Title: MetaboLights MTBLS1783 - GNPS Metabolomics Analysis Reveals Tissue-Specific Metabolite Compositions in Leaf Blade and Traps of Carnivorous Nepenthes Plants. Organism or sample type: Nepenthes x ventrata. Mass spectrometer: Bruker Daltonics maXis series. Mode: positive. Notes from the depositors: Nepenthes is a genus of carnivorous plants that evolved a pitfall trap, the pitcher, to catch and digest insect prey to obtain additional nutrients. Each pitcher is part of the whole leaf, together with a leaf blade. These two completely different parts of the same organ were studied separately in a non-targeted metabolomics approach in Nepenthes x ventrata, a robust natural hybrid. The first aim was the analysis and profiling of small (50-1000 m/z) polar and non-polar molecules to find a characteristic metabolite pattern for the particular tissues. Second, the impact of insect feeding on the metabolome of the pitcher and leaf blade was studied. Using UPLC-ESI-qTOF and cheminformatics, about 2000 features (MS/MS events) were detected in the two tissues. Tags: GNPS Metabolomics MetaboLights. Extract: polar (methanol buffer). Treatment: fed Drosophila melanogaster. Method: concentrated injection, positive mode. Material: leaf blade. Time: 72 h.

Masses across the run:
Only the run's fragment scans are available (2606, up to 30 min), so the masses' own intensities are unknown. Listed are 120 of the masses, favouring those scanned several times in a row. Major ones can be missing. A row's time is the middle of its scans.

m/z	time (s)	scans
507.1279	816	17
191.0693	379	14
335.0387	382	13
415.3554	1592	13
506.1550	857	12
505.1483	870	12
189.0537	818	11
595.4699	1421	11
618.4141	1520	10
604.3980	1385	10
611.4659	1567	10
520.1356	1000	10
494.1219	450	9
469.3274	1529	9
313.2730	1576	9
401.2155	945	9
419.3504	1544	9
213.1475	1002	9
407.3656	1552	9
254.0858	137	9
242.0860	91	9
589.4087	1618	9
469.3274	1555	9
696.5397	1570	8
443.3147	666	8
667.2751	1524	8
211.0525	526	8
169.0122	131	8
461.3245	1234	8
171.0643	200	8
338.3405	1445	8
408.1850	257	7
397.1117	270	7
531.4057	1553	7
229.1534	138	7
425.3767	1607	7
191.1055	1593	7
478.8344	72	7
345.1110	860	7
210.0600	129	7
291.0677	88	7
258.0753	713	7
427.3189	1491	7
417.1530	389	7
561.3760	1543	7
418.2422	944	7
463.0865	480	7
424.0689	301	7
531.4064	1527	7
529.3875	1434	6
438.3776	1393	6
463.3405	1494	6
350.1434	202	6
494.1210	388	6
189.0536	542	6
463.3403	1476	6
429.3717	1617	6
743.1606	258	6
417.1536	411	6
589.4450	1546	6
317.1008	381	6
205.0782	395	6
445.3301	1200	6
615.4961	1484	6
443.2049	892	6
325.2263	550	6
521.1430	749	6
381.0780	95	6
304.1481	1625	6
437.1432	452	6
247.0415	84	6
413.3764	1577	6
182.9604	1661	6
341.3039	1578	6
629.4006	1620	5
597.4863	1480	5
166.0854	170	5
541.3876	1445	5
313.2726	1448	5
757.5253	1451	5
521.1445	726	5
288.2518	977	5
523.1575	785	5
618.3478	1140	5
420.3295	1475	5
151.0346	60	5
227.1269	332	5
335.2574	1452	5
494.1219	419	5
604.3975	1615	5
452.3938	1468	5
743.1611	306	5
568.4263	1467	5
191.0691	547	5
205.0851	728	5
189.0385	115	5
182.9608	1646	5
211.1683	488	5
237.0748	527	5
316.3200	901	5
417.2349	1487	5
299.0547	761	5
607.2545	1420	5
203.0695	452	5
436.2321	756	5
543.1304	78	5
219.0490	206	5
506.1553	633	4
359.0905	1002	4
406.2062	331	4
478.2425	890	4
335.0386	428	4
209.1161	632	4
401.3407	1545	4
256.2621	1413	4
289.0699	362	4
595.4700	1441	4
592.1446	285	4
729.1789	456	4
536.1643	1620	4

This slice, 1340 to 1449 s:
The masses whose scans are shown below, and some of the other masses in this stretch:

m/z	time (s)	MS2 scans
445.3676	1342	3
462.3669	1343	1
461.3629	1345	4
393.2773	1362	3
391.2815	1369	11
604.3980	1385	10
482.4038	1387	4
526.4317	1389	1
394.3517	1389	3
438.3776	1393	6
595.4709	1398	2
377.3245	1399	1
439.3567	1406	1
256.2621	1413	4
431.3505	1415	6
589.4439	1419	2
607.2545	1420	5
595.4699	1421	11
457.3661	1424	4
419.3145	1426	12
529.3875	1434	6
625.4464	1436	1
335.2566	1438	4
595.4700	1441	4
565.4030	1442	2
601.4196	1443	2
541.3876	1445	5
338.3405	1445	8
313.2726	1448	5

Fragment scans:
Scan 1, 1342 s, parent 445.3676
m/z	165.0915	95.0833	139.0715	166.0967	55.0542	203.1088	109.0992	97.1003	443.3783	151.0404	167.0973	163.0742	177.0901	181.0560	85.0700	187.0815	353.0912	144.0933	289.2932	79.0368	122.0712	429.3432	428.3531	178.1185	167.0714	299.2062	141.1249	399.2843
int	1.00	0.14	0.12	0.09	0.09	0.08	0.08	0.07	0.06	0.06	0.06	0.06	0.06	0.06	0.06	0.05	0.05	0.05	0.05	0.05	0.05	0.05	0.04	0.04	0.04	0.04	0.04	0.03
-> Likely formula C29H48O3 ([M+H]+, ion C29H49O3+). Likely class: Prenol lipids. A better scan would help confirm this.
Chance of each structure for C29H48O3 [M+H]+: Cc1c(C)c2c(c(C)c1O)CCC(C)(CCCC(C)CCCC(C)CCCC(C)C=O)O2 (in silico) (0.08) | Cc1c(C)c2c(c(C)c1O)CCC(C)(CCCC(C)CCCC(C)CCCC1(C)CO1)O2 (in silico) (0.04) | Cc1c(C)c2c(c(C)c1O)CC(=O)C(C)(CCCC(C)CCCC(C)CCCC(C)C)O2 (0.03) | other (0.85)
Fragment ions: 55.0542 C4H7+ | 97.1003 C7H13+ | 163.0742 C10H11O2+ | 165.0915 C10H13O2+ | 177.0901 C11H13O2+

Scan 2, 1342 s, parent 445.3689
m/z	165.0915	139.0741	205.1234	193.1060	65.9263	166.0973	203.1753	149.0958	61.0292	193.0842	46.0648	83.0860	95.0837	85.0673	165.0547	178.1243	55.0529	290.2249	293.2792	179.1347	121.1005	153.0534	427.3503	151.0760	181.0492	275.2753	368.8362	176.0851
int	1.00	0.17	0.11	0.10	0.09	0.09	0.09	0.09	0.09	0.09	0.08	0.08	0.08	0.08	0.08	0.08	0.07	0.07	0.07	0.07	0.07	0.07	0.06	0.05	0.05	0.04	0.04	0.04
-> Fragments with one fitting formula: 149.0958 C10H13O+, 121.1005 C9H13+, 83.0860 C6H11+, 46.0648 C2H8N+. Formula: undetermined. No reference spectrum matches.

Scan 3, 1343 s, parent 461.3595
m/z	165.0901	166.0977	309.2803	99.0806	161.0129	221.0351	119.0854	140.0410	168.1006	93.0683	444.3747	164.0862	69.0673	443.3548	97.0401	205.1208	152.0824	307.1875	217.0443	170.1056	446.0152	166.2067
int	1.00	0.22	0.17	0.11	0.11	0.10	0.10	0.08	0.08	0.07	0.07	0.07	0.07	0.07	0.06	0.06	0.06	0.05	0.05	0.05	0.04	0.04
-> [M+H]+ of C29H48O4; a weak lead is 13'-carboxy-alpha-tocopherol, Cc1c(C)c2c(c(C)c1O)CCC(C)(CCCC(C)CCCC(C)CCCC(C)C(=O)O)O2 or something close to it. Likely class: Prenol lipids.
Fragment ions: 99.0806 C6H11O+ | 119.0854 C9H11+ | 165.0901 C10H13O2+ | 166.0977 C10H14O2+• | 205.1208 C13H17O2+

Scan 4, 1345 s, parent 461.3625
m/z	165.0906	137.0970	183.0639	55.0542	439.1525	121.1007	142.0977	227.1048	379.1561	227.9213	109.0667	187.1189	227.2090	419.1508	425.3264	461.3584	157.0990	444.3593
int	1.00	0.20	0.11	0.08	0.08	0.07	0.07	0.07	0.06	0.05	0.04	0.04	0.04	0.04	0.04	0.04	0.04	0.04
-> Tentative composition C29H49O4+. A better scan would help confirm this.
Chance of each structure for C29H48O4 [M+H]+: 13'-carboxy-alpha-tocopherol, Cc1c(C)c2c(c(C)c1O)CCC(C)(CCCC(C)CCCC(C)CCCC(C)C(=O)O)O2 (0.24) | other (0.76)
Fragment ions: 55.0542 C4H7+ | 121.1007 C9H13+ | 165.0906 C10H13O2+ | 183.0639 C9H11O4+ | 461.3584 C29H49O4+ (precursor)

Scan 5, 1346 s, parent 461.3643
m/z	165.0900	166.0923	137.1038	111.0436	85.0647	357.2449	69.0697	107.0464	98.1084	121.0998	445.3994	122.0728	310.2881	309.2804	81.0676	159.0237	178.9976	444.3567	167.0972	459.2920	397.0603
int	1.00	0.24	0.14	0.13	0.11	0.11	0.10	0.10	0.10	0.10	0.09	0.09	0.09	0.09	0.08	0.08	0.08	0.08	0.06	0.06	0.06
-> Fragments with one fitting formula: 85.0647 C5H9O+, 69.0697 C5H9+. Formula: undetermined. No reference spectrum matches.

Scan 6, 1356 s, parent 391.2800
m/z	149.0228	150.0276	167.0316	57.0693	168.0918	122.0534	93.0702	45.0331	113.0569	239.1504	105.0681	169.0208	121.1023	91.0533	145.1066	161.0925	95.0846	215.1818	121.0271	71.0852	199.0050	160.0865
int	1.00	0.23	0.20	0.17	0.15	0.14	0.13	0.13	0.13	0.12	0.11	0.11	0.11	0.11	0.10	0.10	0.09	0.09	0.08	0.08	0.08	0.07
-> Tentative composition C22H40NaO4+.

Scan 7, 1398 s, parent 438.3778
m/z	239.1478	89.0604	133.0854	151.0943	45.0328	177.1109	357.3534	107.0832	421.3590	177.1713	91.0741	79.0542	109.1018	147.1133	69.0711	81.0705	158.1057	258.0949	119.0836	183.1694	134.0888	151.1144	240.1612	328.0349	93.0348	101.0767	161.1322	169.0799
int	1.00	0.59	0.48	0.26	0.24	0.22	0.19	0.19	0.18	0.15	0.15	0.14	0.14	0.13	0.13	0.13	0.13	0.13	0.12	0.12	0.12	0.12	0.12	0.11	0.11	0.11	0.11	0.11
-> Likely formula C23H48O6 ([M+NH4]+, ion C23H52NO6+).
Chance of each structure for C23H48O6 [M+NH4]+: 2-[2-[2-[2-(2-tridecoxyethoxy)ethoxy]ethoxy]ethoxy]ethanol, CCCCCCCCCCCCCOCCOCCOCCOCCOCCO (0.38) | CCCCCCCCCC(CCC)OCCOCCOCCOCCOCCO (0.03) | other (0.59)
Fragment ions: 45.0328 C2H5O+ | 79.0542 C6H7+ | 81.0705 C6H9+ | 109.1018 C8H13+ | 161.1322 C12H17+ | 239.1478 C10H23O6+

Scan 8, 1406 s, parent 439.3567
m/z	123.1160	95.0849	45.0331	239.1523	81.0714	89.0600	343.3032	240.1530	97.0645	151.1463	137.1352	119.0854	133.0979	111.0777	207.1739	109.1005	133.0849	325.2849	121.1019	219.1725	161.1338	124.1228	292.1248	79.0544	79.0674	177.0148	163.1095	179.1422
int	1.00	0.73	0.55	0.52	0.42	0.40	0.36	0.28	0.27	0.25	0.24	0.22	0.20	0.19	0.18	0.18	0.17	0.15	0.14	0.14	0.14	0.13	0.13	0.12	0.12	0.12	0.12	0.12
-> Fragments with one fitting formula: 123.1160 C9H15+, 119.0854 C9H11+, 109.1005 C8H13+, 97.0645 C6H9O+, 95.0849 C7H11+, 89.0600 C4H9O2+, 79.0544 C6H7+, 45.0331 C2H5O+. Often a marker: 89.0600 (polyethylene glycol unit); isomers are possible. Formula: undetermined. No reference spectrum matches.

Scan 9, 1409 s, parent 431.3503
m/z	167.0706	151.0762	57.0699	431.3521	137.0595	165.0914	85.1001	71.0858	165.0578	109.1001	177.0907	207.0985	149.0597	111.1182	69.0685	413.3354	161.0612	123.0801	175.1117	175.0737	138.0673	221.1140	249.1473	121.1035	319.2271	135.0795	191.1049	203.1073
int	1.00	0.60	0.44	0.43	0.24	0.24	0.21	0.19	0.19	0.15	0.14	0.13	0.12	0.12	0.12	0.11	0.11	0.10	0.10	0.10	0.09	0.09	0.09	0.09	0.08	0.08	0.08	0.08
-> Tentative composition C28H47O3+.
Chance of each structure for C28H46O3 [M+H]+: CC(=CCC1=C(O)C(C)=C(C)C(=O)C1=O)CCCC(C)CCCC(C)CCCC(C)C (0.09) | CC1=C(C)C2=C(CCC(C)(CCCC(C)CCCC(C)CCCC(C)C)O2)C(=O)C1=O (0.07) | COC1=C(CC=C(C)CCCC(C)CCCC(C)CCCC(C)C)C(=O)C(C)=CC1=O (0.04) | Cc1c(O)cc2c(c1C)OC(C)(CCCC(C)CCCC(C)CCCC(C)C)CC2=O (0.03) | other (0.77)
Fragment ions: 57.0699 C4H9+ | 71.0858 C5H11+ | 85.1001 C6H13+ | 109.1001 C8H13+ | 123.0801 C8H11O+ | 135.0795 C9H11O+ | 137.0595 C8H9O2+ | 149.0597 C9H9O2+ | 165.0914 C10H13O2+ | 167.0706 C9H11O3+ | 175.1117 C12H15O+ | 177.0907 C11H13O2+ | 249.1473 C15H21O3+ | 319.2271 C20H31O3+ | 431.3521 C28H47O3+ (precursor)

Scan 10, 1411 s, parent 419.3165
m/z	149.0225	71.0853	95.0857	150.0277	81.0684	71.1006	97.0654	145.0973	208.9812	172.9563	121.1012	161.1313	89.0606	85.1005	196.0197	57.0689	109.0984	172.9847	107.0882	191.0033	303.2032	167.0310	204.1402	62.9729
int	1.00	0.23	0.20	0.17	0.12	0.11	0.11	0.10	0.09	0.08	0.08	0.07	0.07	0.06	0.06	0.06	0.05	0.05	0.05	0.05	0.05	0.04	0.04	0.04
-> Fragments with one fitting formula: 121.1012 C9H13+, 95.0857 C7H11+, 85.1005 C6H13+, 71.0853 C5H11+. Formula: undetermined. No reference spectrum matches.

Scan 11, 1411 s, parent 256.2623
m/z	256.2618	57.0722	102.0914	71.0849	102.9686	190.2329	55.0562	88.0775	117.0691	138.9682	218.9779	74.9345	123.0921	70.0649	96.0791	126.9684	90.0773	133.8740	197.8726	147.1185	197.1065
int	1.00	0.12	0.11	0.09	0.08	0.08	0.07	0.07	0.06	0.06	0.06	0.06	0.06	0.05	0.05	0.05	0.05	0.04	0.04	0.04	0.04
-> Tentative composition C16H34NO+.

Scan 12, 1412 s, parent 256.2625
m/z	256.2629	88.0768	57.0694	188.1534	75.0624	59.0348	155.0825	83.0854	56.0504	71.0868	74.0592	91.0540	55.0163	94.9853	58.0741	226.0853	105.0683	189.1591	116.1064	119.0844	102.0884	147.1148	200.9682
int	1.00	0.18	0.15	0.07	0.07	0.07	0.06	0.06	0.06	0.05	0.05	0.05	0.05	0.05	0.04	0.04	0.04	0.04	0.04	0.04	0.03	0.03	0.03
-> Likely formula C16H33NO ([M+H]+, ion C16H34NO+).

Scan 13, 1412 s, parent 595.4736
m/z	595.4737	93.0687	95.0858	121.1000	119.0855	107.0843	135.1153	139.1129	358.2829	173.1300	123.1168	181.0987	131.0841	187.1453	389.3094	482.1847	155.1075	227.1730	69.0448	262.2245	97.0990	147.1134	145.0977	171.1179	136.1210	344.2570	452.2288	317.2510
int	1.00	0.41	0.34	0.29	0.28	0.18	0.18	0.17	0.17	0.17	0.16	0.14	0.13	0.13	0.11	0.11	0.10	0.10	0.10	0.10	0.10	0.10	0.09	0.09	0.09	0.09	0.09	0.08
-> Fragments with one fitting formula: 123.1168 C9H15+, 119.0855 C9H11+, 95.0858 C7H11+, 69.0448 C3H5N2+. Formula: undetermined. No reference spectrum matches.

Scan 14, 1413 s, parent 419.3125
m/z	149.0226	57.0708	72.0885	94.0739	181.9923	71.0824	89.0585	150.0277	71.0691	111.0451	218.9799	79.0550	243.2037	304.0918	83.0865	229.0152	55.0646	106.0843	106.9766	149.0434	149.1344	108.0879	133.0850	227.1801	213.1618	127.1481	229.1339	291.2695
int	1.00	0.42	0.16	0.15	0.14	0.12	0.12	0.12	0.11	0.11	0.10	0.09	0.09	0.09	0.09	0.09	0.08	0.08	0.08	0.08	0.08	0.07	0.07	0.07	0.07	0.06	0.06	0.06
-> Tentative composition C26H43O4+.

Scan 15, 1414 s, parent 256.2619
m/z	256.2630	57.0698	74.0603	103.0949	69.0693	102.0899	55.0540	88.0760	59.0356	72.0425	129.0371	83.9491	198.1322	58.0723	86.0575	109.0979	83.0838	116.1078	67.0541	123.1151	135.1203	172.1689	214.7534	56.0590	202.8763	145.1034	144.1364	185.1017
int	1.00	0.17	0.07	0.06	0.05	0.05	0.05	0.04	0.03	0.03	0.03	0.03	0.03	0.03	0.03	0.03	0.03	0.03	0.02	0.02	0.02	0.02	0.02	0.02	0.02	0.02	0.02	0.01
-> Likely formula C16H33NO ([M+H]+, ion C16H34NO+).

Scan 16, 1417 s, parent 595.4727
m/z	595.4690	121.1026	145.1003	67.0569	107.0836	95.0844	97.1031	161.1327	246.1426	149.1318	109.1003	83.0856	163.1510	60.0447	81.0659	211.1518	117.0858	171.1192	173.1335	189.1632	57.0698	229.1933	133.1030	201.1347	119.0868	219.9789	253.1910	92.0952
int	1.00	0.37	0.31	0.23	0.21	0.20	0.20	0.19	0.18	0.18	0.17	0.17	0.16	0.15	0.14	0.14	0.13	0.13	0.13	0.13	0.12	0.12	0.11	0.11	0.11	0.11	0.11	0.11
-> Tentative composition C39H63O4+. A better scan would help confirm this.

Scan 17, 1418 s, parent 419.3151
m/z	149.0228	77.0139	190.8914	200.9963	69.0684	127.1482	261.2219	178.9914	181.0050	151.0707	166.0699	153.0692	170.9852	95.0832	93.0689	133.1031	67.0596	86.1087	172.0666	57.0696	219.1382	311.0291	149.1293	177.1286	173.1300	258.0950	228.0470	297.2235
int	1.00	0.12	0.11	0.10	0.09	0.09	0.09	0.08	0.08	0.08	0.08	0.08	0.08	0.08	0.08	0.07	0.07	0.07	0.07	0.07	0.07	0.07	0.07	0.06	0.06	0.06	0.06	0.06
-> Tentative composition C26H43O4+. Likely class: Benzene and substituted derivatives.
Chance of each structure for C26H42O4 [M+H]+: Diisononyl phthalate, CC(C)CCCCCCOC(=O)c1ccccc1C(=O)OCCCCCCC(C)C (0.26) | other (0.74)
Fragment ions: 57.0696 C4H9+ | 93.0689 C7H9+ | 127.1482 C9H19+ | 149.0228 C8H5O3+ | 153.0692 C12H9+ | 219.1382 C14H19O2+ | 261.2219 C18H29O+

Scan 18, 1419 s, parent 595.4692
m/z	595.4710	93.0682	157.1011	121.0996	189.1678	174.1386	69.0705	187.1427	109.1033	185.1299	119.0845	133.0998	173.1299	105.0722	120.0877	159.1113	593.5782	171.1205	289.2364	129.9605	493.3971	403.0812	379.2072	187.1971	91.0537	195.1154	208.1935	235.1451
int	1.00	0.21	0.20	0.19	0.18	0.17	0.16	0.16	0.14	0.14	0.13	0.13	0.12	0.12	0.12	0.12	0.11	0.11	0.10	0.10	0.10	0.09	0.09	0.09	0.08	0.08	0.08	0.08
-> Composition C39H63O4+; not identified further. A better scan would help confirm this. Some main peaks are unassigned, so the spectrum may be mixed.

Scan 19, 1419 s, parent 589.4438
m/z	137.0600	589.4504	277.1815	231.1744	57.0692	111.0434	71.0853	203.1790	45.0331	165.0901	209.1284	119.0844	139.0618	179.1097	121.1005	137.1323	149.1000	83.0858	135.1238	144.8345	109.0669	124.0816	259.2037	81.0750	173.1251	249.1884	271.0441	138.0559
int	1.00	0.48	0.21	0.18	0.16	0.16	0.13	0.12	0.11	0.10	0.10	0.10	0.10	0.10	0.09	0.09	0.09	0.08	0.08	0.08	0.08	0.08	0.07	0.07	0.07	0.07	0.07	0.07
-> Tentative composition C36H61O6+.
Chance of each structure for C36H60O6 [M+H]+: tris(7-methyloctyl) benzene-1,2,4-tricarboxylate, CC(C)CCCCCCOC(=O)c1ccc(C(=O)OCCCCCCC(C)C)c(C(=O)OCCCCCCC(C)C)c1 (0.14) | COCCOC(=O)CCC(=O)Oc1c(C)c(C)c2c(c1C)CCC(C)(CCCC(C)CCCC(C)CCCC(C)C)O2 (0.03) | other (0.83)
Fragment ions: 45.0331 C2H5O+ | 57.0692 C4H9+ | 71.0853 C5H11+ | 83.0858 C6H11+ | 111.0434 C6H7O2+ | 119.0844 C9H11+ | 121.1005 C9H13+ | 137.0600 C8H9O2+ | 137.1323 C10H17+ | 165.0901 C10H13O2+ | 203.1790 C15H23+ | 231.1744 C16H23O+ | 589.4504 C36H61O6+ (precursor)

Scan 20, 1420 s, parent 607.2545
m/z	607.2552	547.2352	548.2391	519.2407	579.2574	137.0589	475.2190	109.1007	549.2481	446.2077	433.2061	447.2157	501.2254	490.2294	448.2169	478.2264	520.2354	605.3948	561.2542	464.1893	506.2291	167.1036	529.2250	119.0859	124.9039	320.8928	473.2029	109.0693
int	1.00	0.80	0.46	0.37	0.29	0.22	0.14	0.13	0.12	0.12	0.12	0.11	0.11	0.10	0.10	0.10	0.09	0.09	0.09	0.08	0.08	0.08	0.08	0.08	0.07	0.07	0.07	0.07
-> Tentative composition C35H35N4O6+. A better scan would help confirm this.
Chance of each structure for C35H34N4O6 [M+H]+: C=Cc1c(C)c2cc3nc(cc4[nH]c(cc5nc(cc1[nH]2)C(C)=C5CCC(=O)O)c(C)c4C=CC(=O)O)C(CCC(=O)O)=C3C (0.06) | C=CC1=C(C)c2cc3[nH]c(cc4nc(cc5[nH]c(cc1n2)c(C)c5CCC(=O)O)C(C)=C4C=CC(=O)O)c(CCC(=O)O)c3C (0.06) | other (0.88)
Fragment ions: 109.1007 C8H13+ | 119.0859 C9H11+ | 137.0589 C8H9O2+ | 464.1893 C33H24N2O+• | 478.2264 C34H28N3+ | 519.2407 C34H33NO4+• | 520.2354 C33H32N2O4+• | 548.2391 C33H32N4O4+• | 549.2481 C33H33N4O4+ | 579.2574 C34H35N4O5+ | 607.2552 C35H35N4O6+ (precursor)

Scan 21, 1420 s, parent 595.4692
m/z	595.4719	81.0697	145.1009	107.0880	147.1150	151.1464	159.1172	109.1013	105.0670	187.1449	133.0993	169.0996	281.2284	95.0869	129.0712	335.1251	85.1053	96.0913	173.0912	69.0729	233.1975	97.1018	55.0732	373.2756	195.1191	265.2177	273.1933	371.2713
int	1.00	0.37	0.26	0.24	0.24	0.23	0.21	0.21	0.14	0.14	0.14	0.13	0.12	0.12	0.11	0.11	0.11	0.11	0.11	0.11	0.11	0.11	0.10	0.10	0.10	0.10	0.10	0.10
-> Tentative composition C39H63O4+. A better scan would help confirm this.

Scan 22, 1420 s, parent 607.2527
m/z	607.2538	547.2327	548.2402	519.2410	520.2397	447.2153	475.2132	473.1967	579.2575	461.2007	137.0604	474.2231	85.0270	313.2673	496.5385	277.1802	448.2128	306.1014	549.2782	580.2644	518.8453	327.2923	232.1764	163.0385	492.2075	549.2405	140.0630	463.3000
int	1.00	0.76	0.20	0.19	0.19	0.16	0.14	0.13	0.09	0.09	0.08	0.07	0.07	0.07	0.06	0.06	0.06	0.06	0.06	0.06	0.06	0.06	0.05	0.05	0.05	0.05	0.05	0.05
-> Tentative composition C35H35N4O6+.
Fragment ions: 163.0385 C9H7O3+ | 277.1802 C17H25O3+ | 306.1014 C21H12N3+ | 461.2007 C34H25N2+ | 492.2075 C34H26N3O+ | 519.2410 C34H33NO4+• | 547.2327 C33H31N4O4+ | 579.2575 C34H35N4O5+ | 607.2538 C35H35N4O6+ (precursor)

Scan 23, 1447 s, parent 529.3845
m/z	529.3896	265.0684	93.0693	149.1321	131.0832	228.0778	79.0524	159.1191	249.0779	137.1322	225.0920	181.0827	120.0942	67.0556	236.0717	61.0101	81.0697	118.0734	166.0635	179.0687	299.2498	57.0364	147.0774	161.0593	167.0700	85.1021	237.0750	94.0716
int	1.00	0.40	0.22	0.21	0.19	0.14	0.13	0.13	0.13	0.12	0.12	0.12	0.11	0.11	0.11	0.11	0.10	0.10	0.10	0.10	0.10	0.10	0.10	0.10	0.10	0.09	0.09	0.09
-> Tentative composition C33H53O5+. A better scan would help confirm this.

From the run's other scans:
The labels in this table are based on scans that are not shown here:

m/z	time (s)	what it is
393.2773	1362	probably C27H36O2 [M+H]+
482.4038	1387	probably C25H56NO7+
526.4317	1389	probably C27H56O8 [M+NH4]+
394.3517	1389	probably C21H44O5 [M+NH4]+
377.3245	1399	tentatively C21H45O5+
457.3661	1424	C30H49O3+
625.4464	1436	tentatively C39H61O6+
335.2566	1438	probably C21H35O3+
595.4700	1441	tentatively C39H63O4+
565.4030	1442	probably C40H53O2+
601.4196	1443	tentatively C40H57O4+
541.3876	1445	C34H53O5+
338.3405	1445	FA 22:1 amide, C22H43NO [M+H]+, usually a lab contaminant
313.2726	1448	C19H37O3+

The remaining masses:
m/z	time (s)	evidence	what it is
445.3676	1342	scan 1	probably C29H48O3 [M+H]+
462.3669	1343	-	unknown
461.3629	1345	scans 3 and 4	tentatively 13'-carboxy-alpha-tocopherol or an isomer, C29H48O4 [M+H]+
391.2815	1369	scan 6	tentatively C22H40NaO4+
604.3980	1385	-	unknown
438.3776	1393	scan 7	probably C23H48O6 [M+NH4]+
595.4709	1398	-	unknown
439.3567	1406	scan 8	unknown
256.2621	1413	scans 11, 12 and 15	probably C16H33NO [M+H]+
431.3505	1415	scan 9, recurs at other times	tentatively C28H47O3+ (perhaps background, or a peak's tail)
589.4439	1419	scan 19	tentatively C36H61O6+
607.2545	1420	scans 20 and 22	tentatively C35H35N4O6+
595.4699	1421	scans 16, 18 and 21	tentatively C39H63O4+
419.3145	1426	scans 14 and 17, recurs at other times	tentatively C26H43O4+ (perhaps background, or a peak's tail)
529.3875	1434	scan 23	tentatively C33H53O5+